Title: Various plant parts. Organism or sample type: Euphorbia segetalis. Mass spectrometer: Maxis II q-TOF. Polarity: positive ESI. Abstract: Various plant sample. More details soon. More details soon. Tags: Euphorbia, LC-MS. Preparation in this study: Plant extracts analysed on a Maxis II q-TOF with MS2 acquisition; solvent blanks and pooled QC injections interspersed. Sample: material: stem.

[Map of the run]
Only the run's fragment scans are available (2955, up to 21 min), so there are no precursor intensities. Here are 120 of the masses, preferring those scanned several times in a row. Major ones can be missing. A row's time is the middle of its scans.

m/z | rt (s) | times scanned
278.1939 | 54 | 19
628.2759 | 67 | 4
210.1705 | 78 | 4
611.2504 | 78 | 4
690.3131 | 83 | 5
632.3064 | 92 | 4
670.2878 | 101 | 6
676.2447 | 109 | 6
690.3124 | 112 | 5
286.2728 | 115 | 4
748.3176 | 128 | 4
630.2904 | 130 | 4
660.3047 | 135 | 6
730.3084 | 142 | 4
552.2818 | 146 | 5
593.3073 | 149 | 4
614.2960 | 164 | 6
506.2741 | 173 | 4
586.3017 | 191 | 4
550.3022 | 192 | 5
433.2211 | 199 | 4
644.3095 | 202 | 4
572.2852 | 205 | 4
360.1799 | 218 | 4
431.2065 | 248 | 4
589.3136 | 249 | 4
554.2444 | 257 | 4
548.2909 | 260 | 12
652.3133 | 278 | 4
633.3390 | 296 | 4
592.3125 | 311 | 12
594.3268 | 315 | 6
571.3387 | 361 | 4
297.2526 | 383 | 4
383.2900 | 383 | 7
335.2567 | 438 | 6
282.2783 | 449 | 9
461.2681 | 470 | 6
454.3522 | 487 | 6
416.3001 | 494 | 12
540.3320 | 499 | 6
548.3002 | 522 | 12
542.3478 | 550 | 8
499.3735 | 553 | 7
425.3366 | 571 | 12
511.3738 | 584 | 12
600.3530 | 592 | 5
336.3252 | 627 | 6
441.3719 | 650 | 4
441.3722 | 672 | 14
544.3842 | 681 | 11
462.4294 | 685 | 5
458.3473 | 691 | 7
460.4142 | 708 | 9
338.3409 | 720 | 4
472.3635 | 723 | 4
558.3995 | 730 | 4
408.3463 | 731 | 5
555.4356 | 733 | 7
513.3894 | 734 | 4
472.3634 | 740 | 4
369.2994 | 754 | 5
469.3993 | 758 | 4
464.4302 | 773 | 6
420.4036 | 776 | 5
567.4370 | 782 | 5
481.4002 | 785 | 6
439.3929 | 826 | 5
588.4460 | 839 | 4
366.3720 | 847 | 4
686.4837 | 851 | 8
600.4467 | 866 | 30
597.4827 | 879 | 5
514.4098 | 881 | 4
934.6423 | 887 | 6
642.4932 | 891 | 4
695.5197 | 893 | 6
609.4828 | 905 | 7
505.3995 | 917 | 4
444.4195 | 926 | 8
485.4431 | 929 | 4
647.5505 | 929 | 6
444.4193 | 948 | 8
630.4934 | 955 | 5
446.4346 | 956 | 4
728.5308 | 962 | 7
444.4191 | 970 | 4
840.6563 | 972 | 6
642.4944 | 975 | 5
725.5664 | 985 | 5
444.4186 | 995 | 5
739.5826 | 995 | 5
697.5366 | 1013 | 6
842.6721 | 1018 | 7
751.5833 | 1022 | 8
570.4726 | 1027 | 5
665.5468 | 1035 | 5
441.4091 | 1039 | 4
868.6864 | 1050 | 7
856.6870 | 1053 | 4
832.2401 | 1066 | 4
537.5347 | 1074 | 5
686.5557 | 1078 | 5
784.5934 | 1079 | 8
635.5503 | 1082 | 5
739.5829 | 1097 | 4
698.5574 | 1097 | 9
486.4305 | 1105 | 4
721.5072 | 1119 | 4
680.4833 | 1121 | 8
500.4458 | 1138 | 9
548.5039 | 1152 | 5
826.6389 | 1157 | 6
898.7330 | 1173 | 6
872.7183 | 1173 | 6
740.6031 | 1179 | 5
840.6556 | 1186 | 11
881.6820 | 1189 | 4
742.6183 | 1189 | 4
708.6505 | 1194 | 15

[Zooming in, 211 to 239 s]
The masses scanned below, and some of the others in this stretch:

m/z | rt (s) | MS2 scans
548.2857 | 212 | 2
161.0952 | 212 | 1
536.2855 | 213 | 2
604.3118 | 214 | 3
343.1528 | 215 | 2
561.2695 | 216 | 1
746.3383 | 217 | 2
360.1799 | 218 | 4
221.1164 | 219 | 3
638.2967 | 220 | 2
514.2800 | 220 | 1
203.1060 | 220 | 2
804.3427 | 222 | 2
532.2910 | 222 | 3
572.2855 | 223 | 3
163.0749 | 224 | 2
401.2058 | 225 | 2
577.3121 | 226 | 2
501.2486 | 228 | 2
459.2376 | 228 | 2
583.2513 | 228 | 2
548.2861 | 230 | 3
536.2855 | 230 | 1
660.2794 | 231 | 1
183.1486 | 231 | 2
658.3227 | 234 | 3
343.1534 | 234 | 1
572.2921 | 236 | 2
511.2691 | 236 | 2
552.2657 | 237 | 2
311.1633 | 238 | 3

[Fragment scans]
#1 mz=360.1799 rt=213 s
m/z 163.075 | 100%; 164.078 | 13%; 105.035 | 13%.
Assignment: [M+NH4]+ of C20H22O5; best candidate, uncertain: Di(propylene glycol) dibenzoate, CC(COCC(C)OC(=O)c1ccccc1)OC(=O)c1ccccc1. (p = 0.63).
Peaks:
m/z 105.035 C7H5O+
m/z 163.075 C10H11O2+
Candidates for C20H22O5 [M+NH4]+, with the chance of each:
Di(propylene glycol) dibenzoate, CC(COCC(C)OC(=O)c1ccccc1)OC(=O)c1ccccc1, p=63%
2-(2-benzoyloxypropoxy)propyl benzoate, CC(COC(=O)c1ccccc1)OCC(C)OC(=O)c1ccccc1, p=14%
2-(1-benzoyloxypropan-2-yloxy)propyl benzoate, CC(COC(=O)c1ccccc1)OC(C)COC(=O)c1ccccc1, p=6%
3-(3-benzoyloxypropoxy)propyl benzoate, O=C(OCCCOCCCOC(=O)c1ccccc1)c1ccccc1, p=4%
other, p=13%

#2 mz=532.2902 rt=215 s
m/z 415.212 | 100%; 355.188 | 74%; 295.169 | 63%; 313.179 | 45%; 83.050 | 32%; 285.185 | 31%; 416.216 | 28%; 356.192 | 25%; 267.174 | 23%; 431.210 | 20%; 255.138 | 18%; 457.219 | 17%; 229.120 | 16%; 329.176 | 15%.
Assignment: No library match. Candidate ion formulas, none certain: C29H42NO8+, score 0.30.

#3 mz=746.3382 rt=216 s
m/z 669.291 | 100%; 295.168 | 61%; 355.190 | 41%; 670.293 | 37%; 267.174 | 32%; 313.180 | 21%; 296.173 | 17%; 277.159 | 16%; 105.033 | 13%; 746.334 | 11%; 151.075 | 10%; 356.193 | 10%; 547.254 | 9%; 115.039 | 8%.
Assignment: C38H52NO14+; most likely C38H48O14 as [M+NH4]+. No structure assigned. (p = 0.95).
Peaks:
m/z 105.033 C7H5O+
m/z 115.039 C5H7O3+
m/z 151.075 C9H11O2+
m/z 267.174 C19H23O+
m/z 277.159 C20H21O+
m/z 295.168 C20H23O2+
m/z 313.180 C20H25O3+
m/z 355.190 C22H27O4+
m/z 547.254 C29H39O10+
m/z 669.291 C36H45O12+ (C2H7NO2 lost)
m/z 746.334 precursor

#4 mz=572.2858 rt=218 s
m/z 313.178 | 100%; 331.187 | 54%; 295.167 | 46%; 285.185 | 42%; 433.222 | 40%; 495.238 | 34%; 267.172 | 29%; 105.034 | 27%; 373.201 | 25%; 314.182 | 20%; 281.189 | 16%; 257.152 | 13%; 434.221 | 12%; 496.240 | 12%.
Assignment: C31H42NO9+; most likely C31H38O9 as [M+NH4]+. No structure assigned. (p = 0.82).
Peaks:
m/z 105.034 C7H5O+
m/z 257.152 C17H21O2+
m/z 267.172 C19H23O+
m/z 281.189 C20H25O+
m/z 285.185 C19H25O2+
m/z 295.167 C20H23O2+
m/z 313.178 C20H25O3+
m/z 331.187 C20H27O4+
m/z 373.201 C22H29O5+
m/z 433.222 C24H33O7+
m/z 434.221 C23H32NO7+
m/z 495.238 C29H35O7+ (C2H7NO2 lost)
Candidates for C31H38O9 [M+NH4]+, with the chance of each:
CC(=O)OC1C(OC(C)=O)C2(C)OC3(CCC2(C)C2C(OC(=O)c4ccccc4)CC=C(C)C12C)COC(=O)C3, p=20%
other, p=80%

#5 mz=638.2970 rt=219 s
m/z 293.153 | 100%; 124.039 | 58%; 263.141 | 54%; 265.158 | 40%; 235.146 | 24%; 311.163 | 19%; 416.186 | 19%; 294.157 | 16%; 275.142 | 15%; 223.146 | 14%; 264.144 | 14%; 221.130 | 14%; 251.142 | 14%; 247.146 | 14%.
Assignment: C35H44NO10+; most likely C35H43NO10 as [M+H]+. No structure assigned. (p = 0.78).
Peaks:
m/z 124.039 C6H6NO2+
m/z 221.130 C17H17+
m/z 223.146 C17H19+
m/z 235.146 C18H19+
m/z 247.146 C19H19+
m/z 251.142 C18H19O+
m/z 263.141 C19H19O+
m/z 265.158 C19H21O+
m/z 275.142 C20H19O+
m/z 293.153 C20H21O2+
m/z 311.163 C20H23O3+
Candidates for C35H43NO10 [M+H]+, with the chance of each:
C=C(C)C1C=CC(OC(=O)c2cccnc2)C23COC(C)(C(=O)C4(OC(C)=O)CC(C)C(OC(=O)CC)C4C2OC(=O)CCC)C13, p=10%
C=C(C)C1C=CC(OC(=O)c2ccccn2)C23COC(C)(C(=O)C4(OC(C)=O)CC(C)C(OC(=O)CC)C4C2OC(=O)CCC)C13, p=5%
C=C(C)C1C=CC(OC(=O)c2cccnc2)C23COC(C)(C(=O)C4(OC(C)=O)CC(C)C(OC(=O)CCC)C4C2OC(=O)CC)C13, p=5%
C=C(C)C1C=CC(OC(=O)c2ccccn2)C23COC(C)(C(=O)C4(OC(C)=O)CC(C)C(OC(=O)CCC)C4C2OC(=O)CC)C13, p=4%
other, p=76%

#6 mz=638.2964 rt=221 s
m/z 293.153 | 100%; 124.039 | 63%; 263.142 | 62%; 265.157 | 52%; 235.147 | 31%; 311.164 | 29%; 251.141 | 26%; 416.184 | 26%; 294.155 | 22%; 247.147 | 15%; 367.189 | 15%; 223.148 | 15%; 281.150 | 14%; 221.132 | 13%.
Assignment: C35H44NO10+; most likely C35H43NO10 as [M+H]+. No structure assigned. (p = 0.78).
Peaks:
m/z 124.039 C6H6NO2+
m/z 221.132 C17H17+
m/z 223.148 C17H19+
m/z 235.147 C18H19+
m/z 247.147 C19H19+
m/z 251.141 C18H19O+
m/z 263.142 C19H19O+
m/z 265.157 C19H21O+
m/z 281.150 C19H21O2+
m/z 293.153 C20H21O2+
m/z 311.164 C20H23O3+
m/z 367.189 C23H27O4+
m/z 416.184 C26H26NO4+
Candidates for C35H43NO10 [M+H]+, with the chance of each:
C=C(C)C1C=CC(OC(=O)c2cccnc2)C23COC(C)(C(=O)C4(OC(C)=O)CC(C)C(OC(=O)CC)C4C2OC(=O)CCC)C13, p=10%
C=C(C)C1C=CC(OC(=O)c2ccccn2)C23COC(C)(C(=O)C4(OC(C)=O)CC(C)C(OC(=O)CC)C4C2OC(=O)CCC)C13, p=5%
C=C(C)C1C=CC(OC(=O)c2cccnc2)C23COC(C)(C(=O)C4(OC(C)=O)CC(C)C(OC(=O)CCC)C4C2OC(=O)CC)C13, p=5%
C=C(C)C1C=CC(OC(=O)c2ccccn2)C23COC(C)(C(=O)C4(OC(C)=O)CC(C)C(OC(=O)CCC)C4C2OC(=O)CC)C13, p=4%
other, p=76%

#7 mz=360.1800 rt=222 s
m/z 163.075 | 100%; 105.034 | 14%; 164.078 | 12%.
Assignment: [M+NH4]+ of C20H22O5; best candidate, uncertain: Di(propylene glycol) dibenzoate, CC(COCC(C)OC(=O)c1ccccc1)OC(=O)c1ccccc1. (p = 0.63).
Peaks:
m/z 105.034 C7H5O+
m/z 163.075 C10H11O2+
Candidates for C20H22O5 [M+NH4]+, with the chance of each:
Di(propylene glycol) dibenzoate, CC(COCC(C)OC(=O)c1ccccc1)OC(=O)c1ccccc1, p=63%
2-(2-benzoyloxypropoxy)propyl benzoate, CC(COC(=O)c1ccccc1)OCC(C)OC(=O)c1ccccc1, p=14%
2-(1-benzoyloxypropan-2-yloxy)propyl benzoate, CC(COC(=O)c1ccccc1)OC(C)COC(=O)c1ccccc1, p=6%
3-(3-benzoyloxypropoxy)propyl benzoate, O=C(OCCCOCCCOC(=O)c1ccccc1)c1ccccc1, p=4%
other, p=13%

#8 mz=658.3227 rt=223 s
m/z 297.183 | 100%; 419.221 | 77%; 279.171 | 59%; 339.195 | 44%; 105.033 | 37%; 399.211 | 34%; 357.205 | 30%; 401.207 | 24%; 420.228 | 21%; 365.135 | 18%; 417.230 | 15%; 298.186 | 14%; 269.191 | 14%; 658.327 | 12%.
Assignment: The ion is C35H48NO11+. (p = 0.98).
Peaks:
m/z 105.033 C7H5O+
m/z 269.191 C19H25O+
m/z 279.171 C20H23O+
m/z 297.183 C20H25O2+
m/z 339.195 C22H27O3+
m/z 357.205 C22H29O4+
m/z 365.135 C22H21O5+
m/z 401.207 C27H29O3+
m/z 419.221 C27H31O4+
m/z 658.327 precursor

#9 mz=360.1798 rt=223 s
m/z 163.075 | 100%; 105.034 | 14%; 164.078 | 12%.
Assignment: [M+NH4]+ of C20H22O5; best candidate, uncertain: Di(propylene glycol) dibenzoate, CC(COCC(C)OC(=O)c1ccccc1)OC(=O)c1ccccc1. (p = 0.63). Class: Benzene and substituted derivatives.
Peaks:
m/z 105.034 C7H5O+
m/z 163.075 C10H11O2+
Candidates for C20H22O5 [M+NH4]+, with the chance of each:
Di(propylene glycol) dibenzoate, CC(COCC(C)OC(=O)c1ccccc1)OC(=O)c1ccccc1, p=63%
2-(2-benzoyloxypropoxy)propyl benzoate, CC(COC(=O)c1ccccc1)OCC(C)OC(=O)c1ccccc1, p=14%
2-(1-benzoyloxypropan-2-yloxy)propyl benzoate, CC(COC(=O)c1ccccc1)OC(C)COC(=O)c1ccccc1, p=6%
3-(3-benzoyloxypropoxy)propyl benzoate, O=C(OCCCOCCCOC(=O)c1ccccc1)c1ccccc1, p=4%
other, p=13%

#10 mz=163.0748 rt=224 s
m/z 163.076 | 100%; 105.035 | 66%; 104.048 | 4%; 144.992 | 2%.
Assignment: The ion is C10H11O2+. This scan alone may not settle the call. (p = 0.98).
Peaks:
m/z 105.035 C7H5O+ (C3H6O lost)
m/z 163.076 precursor
Candidates, with the chance of each:
Allyl benzoate, C=CCOC(=O)c1ccccc1 as [M+H]+, p=34%
Benzoylacetone, CC(=O)CC(=O)c1ccccc1 as [M+H]+, p=10%
3-hydroxypropyl benzoate, O=C(OCCCO)c1ccccc1 as [M+H-H2O]+, p=5%
other, p=51%

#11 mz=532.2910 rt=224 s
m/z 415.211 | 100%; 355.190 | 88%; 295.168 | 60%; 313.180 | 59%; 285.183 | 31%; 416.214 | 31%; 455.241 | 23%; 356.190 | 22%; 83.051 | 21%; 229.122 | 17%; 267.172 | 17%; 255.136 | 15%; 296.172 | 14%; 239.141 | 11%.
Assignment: C29H42NO8+; most likely C29H38O8 as [M+NH4]+. No structure assigned. (p = 0.98). Class: Prenol lipids.
Peaks:
m/z 229.122 C15H17O2+
m/z 239.141 C17H19O+
m/z 255.136 C17H19O2+
m/z 267.172 C19H23O+
m/z 285.183 C19H25O2+
m/z 295.168 C20H23O2+
m/z 313.180 C20H25O3+
m/z 355.190 C22H27O4+
m/z 415.211 C24H31O6+
m/z 455.241 C27H35O6+ (C2H7NO2 lost)

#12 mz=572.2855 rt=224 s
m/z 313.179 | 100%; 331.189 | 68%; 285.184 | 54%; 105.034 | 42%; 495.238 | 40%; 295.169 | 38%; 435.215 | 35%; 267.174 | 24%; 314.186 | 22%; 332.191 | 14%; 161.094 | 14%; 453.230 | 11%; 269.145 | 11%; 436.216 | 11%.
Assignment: C31H42NO9+; most likely C31H38O9 as [M+NH4]+. No structure assigned. (p = 0.95).
Peaks:
m/z 105.034 C7H5O+
m/z 161.094 C11H13O+
m/z 267.174 C19H23O+
m/z 285.184 C19H25O2+
m/z 295.169 C20H23O2+
m/z 313.179 C20H25O3+
m/z 331.189 C20H27O4+
m/z 435.215 C27H31O5+
m/z 453.230 C27H33O6+
m/z 495.238 C29H35O7+ (C2H7NO2 lost)

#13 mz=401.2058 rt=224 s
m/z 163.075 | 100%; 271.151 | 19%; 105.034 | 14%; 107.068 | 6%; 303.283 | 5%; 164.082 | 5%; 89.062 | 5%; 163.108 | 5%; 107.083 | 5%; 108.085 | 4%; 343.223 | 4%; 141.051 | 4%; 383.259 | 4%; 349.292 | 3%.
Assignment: Ion formula probably C22H29N2O5+. This ion alone may not settle the call. (p = 0.88).
Peaks:
m/z 105.034 C7H5O+
m/z 107.083 C3H11N2O2+
m/z 163.075 C10H11O2+
m/z 163.108 C6H15N2O3+
m/z 271.151 C14H23O5+

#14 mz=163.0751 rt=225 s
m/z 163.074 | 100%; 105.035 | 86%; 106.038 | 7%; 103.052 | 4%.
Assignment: The ion is C10H11O2+. This scan alone may not settle the call. (p = 0.98).
Peaks:
m/z 105.035 C7H5O+ (C3H6O lost)
m/z 163.074 precursor
Candidates for C10H10O2 [M+H]+, with the chance of each:
Benzoylacetone, CC(=O)CC(=O)c1ccccc1, p=44%
Allyl benzoate, C=CCOC(=O)c1ccccc1, p=9%
other, p=47%

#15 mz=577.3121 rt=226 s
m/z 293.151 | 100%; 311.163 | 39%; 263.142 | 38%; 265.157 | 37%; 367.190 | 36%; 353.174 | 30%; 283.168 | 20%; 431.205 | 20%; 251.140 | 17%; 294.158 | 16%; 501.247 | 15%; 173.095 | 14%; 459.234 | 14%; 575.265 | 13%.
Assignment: The ion is C30H45N2O9+. This ion alone may not settle the call. (p = 0.93).
Peaks:
m/z 173.095 C12H13O+
m/z 265.157 C19H21O+
m/z 283.168 C19H23O2+
m/z 501.247 C28H37O8+ (C2H8N2O lost)

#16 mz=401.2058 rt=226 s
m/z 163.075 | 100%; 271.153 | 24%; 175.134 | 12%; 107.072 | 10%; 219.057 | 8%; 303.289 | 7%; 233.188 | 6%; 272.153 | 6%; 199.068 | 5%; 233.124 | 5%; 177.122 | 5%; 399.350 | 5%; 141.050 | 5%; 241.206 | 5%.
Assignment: Ion formula probably C22H29N2O5+. This ion alone may not settle the call. (p = 0.85).
Peaks:
m/z 141.050 C2H9N2O5+
m/z 163.075 C10H11O2+
m/z 175.134 C9H19O3+
m/z 177.122 C7H17N2O3+
m/z 271.153 C14H23O5+

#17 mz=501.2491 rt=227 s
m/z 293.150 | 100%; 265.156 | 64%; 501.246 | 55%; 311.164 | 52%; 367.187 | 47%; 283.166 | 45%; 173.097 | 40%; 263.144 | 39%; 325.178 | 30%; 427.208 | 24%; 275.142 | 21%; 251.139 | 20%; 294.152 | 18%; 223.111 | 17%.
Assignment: The ion is C28H37O8+. (p = 0.91).
Peaks:
m/z 173.097 C12H13O+
m/z 223.111 C16H15O+
m/z 263.144 C19H19O+
m/z 265.156 C19H21O+
m/z 275.142 C20H19O+
m/z 283.166 C19H23O2+
m/z 293.150 C20H21O2+
m/z 311.164 C20H23O3+
m/z 325.178 C21H25O3+
m/z 367.187 C23H27O4+
m/z 427.208 C25H31O6+ (C3H6O2 lost)
m/z 501.246 precursor

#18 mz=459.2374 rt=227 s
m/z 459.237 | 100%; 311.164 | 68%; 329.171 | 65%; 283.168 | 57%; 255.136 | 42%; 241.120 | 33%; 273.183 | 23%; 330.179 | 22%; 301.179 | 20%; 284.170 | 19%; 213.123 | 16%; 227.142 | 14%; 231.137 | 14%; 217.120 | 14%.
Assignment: Ion formula probably C26H35O7+. (p = 0.84).
Peaks:
m/z 217.120 C14H17O2+
m/z 227.142 C16H19O+
m/z 231.137 C15H19O2+
m/z 241.120 C16H17O2+
m/z 255.136 C17H19O2+
m/z 273.183 C18H25O2+
m/z 283.168 C19H23O2+
m/z 301.179 C19H25O3+
m/z 311.164 C20H23O3+
m/z 329.171 C20H25O4+
m/z 459.237 precursor

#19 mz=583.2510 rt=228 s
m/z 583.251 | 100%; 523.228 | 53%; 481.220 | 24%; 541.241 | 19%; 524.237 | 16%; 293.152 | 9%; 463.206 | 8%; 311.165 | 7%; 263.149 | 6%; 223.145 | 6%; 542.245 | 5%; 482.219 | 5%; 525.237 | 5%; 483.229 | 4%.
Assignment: Ion formula probably C30H40NaO10+. (p = 0.84).
Peaks:
m/z 263.149 C12H23O6+
m/z 483.229 C26H36NaO7+
m/z 523.228 C28H36NaO8+ (C2H4O2 lost)
m/z 541.241 C28H38NaO9+ (C2H2O lost)
m/z 583.251 precursor

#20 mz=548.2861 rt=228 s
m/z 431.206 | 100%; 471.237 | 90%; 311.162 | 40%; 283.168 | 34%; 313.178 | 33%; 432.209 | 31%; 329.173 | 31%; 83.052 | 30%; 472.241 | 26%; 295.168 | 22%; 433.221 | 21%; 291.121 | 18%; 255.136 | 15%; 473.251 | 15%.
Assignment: C29H42NO9+; most likely C29H38O9 as [M+NH4]+. No structure assigned. (p = 0.96).
Peaks:
m/z 255.136 C17H19O2+
m/z 283.168 C19H23O2+
m/z 291.121 C16H19O5+
m/z 295.168 C20H23O2+
m/z 311.162 C20H23O3+
m/z 313.178 C20H25O3+
m/z 329.173 C20H25O4+
m/z 431.206 C24H31O7+
m/z 433.221 C24H33O7+
m/z 471.237 C27H35O7+ (C2H7NO2 lost)
m/z 473.251 C27H37O7+ (C2H5NO2 lost)
Candidates for C29H38O9 [M+NH4]+, with the chance of each:
CC=C(C)C(=O)OC1C(OC(C)=O)C(C)=CC23OC2(CC(C)C3=O)C(=O)C(C)C(OC(C)=O)C2C1C2(C)C, p=14%
other, p=86%

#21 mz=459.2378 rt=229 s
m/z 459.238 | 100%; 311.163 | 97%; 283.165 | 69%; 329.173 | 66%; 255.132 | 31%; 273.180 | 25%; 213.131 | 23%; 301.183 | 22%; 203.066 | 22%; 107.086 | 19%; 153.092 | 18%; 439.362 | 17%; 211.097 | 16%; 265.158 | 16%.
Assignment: Ion formula probably C26H35O7+. This scan alone may not settle the call.

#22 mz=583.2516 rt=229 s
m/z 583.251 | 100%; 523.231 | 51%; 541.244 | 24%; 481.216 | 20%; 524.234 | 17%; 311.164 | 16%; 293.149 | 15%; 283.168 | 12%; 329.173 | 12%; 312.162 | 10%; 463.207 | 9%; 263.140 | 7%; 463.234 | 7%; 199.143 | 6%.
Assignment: Ion formula probably C30H40NaO10+. (p = 0.83).
Peaks:
m/z 293.149 C18H22NaO2+
m/z 583.251 precursor

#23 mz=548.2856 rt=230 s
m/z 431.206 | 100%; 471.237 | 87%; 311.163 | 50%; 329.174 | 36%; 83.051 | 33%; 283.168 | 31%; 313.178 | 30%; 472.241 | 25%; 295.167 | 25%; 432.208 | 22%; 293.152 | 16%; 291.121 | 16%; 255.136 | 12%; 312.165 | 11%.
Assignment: C29H42NO9+; most likely C29H38O9 as [M+NH4]+. No structure assigned. (p = 0.96).
Peaks:
m/z 255.136 C17H19O2+
m/z 283.168 C19H23O2+
m/z 291.121 C16H19O5+
m/z 293.152 C20H21O2+
m/z 295.167 C20H23O2+
m/z 311.163 C20H23O3+
m/z 313.178 C20H25O3+
m/z 329.174 C20H25O4+
m/z 431.206 C24H31O7+
m/z 471.237 C27H35O7+ (C2H7NO2 lost)
Candidates for C29H38O9 [M+NH4]+, with the chance of each:
CC=C(C)C(=O)OC1C(OC(C)=O)C(C)=CC23OC2(CC(C)C3=O)C(=O)C(C)C(OC(C)=O)C2C1C2(C)C, p=14%
other, p=86%

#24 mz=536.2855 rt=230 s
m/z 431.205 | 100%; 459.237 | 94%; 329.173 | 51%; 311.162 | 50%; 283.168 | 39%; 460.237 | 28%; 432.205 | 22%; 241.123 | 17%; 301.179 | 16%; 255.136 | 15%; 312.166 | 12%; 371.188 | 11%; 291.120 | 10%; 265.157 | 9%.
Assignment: C28H42NO9+; most likely C28H38O9 as [M+NH4]+. No structure assigned. (p = 0.99).
Peaks:
m/z 241.123 C16H17O2+
m/z 255.136 C17H19O2+
m/z 265.157 C19H21O+
m/z 283.168 C19H23O2+
m/z 301.179 C19H25O3+
m/z 311.162 C20H23O3+
m/z 329.173 C20H25O4+
m/z 431.205 C24H31O7+
m/z 459.237 C26H35O7+ (C2H7NO2 lost)

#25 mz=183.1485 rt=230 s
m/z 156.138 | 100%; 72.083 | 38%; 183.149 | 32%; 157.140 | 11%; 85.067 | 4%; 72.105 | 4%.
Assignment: C10H19N2O+; most likely C10H18N2O as [M+H]+. No structure assigned. (p = 0.99).
Peaks:
m/z 156.138 C9H18NO+ (HCN lost)
m/z 183.149 precursor
Candidates, with the chance of each:
N-(1-cyano-2-methylpropyl)-3-methylbutanamide, CC(C)CC(=O)NC(C#N)C(C)C as [M+H]+, p=8%
Valrocemide, CCCC(CCC)C(=O)NCC(N)=O as [M+H-H2O]+, p=4%
N-(1-cyano-2-methylpropyl)-2,2-dimethylpropanamide, CC(C)C(C#N)NC(=O)C(C)(C)C as [M+H]+, p=4%
other, p=84%

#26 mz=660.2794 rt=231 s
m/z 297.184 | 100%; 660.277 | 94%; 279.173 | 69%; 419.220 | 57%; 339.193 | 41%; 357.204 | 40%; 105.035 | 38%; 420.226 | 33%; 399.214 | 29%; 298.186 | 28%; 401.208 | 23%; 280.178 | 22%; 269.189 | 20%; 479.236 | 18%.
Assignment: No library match. Candidate ion formulas, none certain: C30H47NO13P+, score 0.21; C37H42NO10+, score 0.16.

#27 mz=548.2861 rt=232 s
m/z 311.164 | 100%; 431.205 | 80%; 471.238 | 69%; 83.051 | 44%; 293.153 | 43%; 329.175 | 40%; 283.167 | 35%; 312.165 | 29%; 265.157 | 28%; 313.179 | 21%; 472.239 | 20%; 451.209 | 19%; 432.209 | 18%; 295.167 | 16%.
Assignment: C29H42NO9+; most likely C29H38O9 as [M+NH4]+. No structure assigned. (p = 0.98).
Peaks:
m/z 265.157 C19H21O+
m/z 283.167 C19H23O2+
m/z 293.153 C20H21O2+
m/z 295.167 C20H23O2+
m/z 311.164 C20H23O3+
m/z 313.179 C20H25O3+
m/z 329.175 C20H25O4+
m/z 431.205 C24H31O7+
m/z 451.209 C27H31O6+
m/z 471.238 C27H35O7+ (C2H7NO2 lost)
Candidates for C29H38O9 [M+NH4]+, with the chance of each:
CC=C(C)C(=O)OC1C(OC(C)=O)C(C)=CC23OC2(CC(C)C3=O)C(=O)C(C)C(OC(C)=O)C2C1C2(C)C, p=14%
other, p=86%

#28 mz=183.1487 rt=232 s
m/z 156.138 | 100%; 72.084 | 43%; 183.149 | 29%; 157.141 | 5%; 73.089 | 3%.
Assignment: C10H19N2O+; most likely C10H18N2O as [M+H]+. No structure assigned. (p = 0.99).
Peaks:
m/z 156.138 C9H18NO+ (HCN lost)
m/z 183.149 precursor
Candidates, with the chance of each:
N-(1-cyano-2-methylpropyl)-3-methylbutanamide, CC(C)CC(=O)NC(C#N)C(C)C as [M+H]+, p=8%
Valrocemide, CCCC(CCC)C(=O)NCC(N)=O as [M+H-H2O]+, p=4%
N-(1-cyano-2-methylpropyl)-2,2-dimethylpropanamide, CC(C)C(C#N)NC(=O)C(C)(C)C as [M+H]+, p=4%
other, p=84%

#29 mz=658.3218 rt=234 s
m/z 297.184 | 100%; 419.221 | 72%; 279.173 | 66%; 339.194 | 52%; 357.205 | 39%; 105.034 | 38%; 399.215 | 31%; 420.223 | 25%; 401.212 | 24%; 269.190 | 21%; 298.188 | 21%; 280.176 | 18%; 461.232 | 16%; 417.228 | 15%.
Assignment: The ion is C35H48NO11+. This scan alone may not settle the call. (p = 0.96).
Peaks:
m/z 105.034 C7H5O+
m/z 269.190 C19H25O+
m/z 279.173 C20H23O+
m/z 297.184 C20H25O2+
m/z 339.194 C22H27O3+
m/z 357.205 C22H29O4+
m/z 399.215 C24H31O5+
m/z 419.221 C27H31O4+
m/z 461.232 C29H33O5+

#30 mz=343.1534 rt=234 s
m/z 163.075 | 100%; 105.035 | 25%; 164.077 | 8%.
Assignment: [M+H]+ of C20H22O5; best candidate, uncertain: Di(propylene glycol) dibenzoate, CC(COCC(C)OC(=O)c1ccccc1)OC(=O)c1ccccc1. (p = 0.61).
Peaks:
m/z 105.035 C7H5O+
m/z 163.075 C10H11O2+
Candidates for C20H22O5 [M+H]+, with the chance of each:
Di(propylene glycol) dibenzoate, CC(COCC(C)OC(=O)c1ccccc1)OC(=O)c1ccccc1, p=61%
2-(2-benzoyloxypropoxy)propyl benzoate, CC(COC(=O)c1ccccc1)OCC(C)OC(=O)c1ccccc1, p=11%
3-(3-benzoyloxypropoxy)propyl benzoate, O=C(OCCCOCCCOC(=O)c1ccccc1)c1ccccc1, p=10%
2-(1-benzoyloxypropan-2-yloxy)propyl benzoate, CC(COC(=O)c1ccccc1)OC(C)COC(=O)c1ccccc1, p=9%
other, p=9%

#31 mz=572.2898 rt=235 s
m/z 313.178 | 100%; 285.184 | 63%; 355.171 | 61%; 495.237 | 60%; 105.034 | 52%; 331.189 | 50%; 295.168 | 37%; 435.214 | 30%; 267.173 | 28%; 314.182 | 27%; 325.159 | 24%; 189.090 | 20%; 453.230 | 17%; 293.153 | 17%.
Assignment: Ion formula probably C31H42NO9+. This ion alone may not settle the call. (p = 0.67).
Peaks:
m/z 105.034 C7H5O+
m/z 189.090 C12H13O2+
m/z 267.173 C19H23O+
m/z 285.184 C19H25O2+
m/z 293.153 C20H21O2+
m/z 295.168 C20H23O2+
m/z 313.178 C20H25O3+
m/z 331.189 C20H27O4+
m/z 355.171 C18H27O7+
m/z 435.214 C27H31O5+
m/z 453.230 C27H33O6+
m/z 495.237 C29H35O7+ (C2H7NO2 lost)

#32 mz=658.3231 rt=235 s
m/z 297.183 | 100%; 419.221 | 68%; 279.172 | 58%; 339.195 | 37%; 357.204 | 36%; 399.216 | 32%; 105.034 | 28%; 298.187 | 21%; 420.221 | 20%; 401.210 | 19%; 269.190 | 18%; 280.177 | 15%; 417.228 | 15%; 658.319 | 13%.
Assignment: C35H48NO11+; most likely C35H44O11 as [M+NH4]+. No structure assigned. (p = 0.94).
Peaks:
m/z 105.034 C7H5O+
m/z 269.190 C19H25O+
m/z 279.172 C20H23O+
m/z 297.183 C20H25O2+
m/z 339.195 C22H27O3+
m/z 357.204 C22H29O4+
m/z 399.216 C24H31O5+
m/z 401.210 C27H29O3+
m/z 419.221 C27H31O4+
m/z 658.319 precursor

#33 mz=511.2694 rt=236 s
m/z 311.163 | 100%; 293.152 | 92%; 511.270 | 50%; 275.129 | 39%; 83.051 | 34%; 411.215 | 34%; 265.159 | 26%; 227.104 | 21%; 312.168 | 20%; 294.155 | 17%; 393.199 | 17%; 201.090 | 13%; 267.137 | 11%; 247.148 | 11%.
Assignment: C30H39O7+; most likely C30H38O7 as [M+H]+. No structure assigned. (p = 0.89).
Peaks:
m/z 201.090 C13H13O2+
m/z 227.104 C15H15O2+
m/z 247.148 C19H19+
m/z 265.159 C19H21O+
m/z 267.137 C18H19O2+
m/z 275.129 C16H19O4+
m/z 293.152 C20H21O2+
m/z 311.163 C20H23O3+
m/z 411.215 C25H31O5+
m/z 511.270 precursor

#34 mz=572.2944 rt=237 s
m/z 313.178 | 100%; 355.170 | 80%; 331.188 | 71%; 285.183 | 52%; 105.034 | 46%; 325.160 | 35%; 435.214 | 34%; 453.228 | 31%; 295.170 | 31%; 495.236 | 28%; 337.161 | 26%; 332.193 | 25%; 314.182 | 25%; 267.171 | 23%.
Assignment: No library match. Candidate ion formulas, none certain: C30H42N3O8+, score 0.16.

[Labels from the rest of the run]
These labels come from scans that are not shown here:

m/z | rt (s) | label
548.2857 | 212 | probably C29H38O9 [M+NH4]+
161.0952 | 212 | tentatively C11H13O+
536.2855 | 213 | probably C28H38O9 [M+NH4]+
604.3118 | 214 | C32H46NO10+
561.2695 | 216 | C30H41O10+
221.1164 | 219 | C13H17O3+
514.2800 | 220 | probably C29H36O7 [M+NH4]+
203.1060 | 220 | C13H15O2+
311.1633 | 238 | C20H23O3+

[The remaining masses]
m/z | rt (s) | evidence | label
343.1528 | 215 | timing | probably [M+H]+ of the molecule that gives 360.1799 (tentatively Di(propylene glycol) dibenzoate), usually a lab contaminant
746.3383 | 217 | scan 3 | probably C38H48O14 [M+NH4]+
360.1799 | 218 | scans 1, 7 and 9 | tentatively Di(propylene glycol) dibenzoate, C20H22O5 [M+NH4]+, usually a lab contaminant
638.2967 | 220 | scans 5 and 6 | probably C35H43NO10 [M+H]+
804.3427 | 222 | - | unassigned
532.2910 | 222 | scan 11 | probably C29H38O8 [M+NH4]+
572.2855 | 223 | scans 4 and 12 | probably C31H38O9 [M+NH4]+
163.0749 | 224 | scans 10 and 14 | probably C10H11O2+
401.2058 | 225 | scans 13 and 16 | tentatively C22H29N2O5+
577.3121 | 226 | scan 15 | probably C30H45N2O9+
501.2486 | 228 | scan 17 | C28H37O8+
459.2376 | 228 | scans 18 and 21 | tentatively C26H35O7+
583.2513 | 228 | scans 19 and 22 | tentatively C30H40NaO10+
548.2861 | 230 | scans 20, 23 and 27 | probably C29H38O9 [M+NH4]+
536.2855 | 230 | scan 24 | probably C28H38O9 [M+NH4]+
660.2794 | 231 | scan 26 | unassigned
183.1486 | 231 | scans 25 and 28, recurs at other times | probably C10H18N2O [M+H]+ (perhaps background, or a peak's tail)
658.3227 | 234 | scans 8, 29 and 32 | probably C35H44O11 [M+NH4]+
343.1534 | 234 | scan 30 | tentatively Di(propylene glycol) dibenzoate, C20H22O5 [M+H]+, usually a lab contaminant
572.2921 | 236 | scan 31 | tentatively C31H42NO9+
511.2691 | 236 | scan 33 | probably C30H38O7 [M+H]+
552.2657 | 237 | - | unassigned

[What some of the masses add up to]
- At 218 s, 2 masses probably come from one molecule, tentatively Di(propylene glycol) dibenzoate (C20H22O5), usually a lab contaminant: 360.1799 [M+NH4]+ and 343.1528 [M+H]+.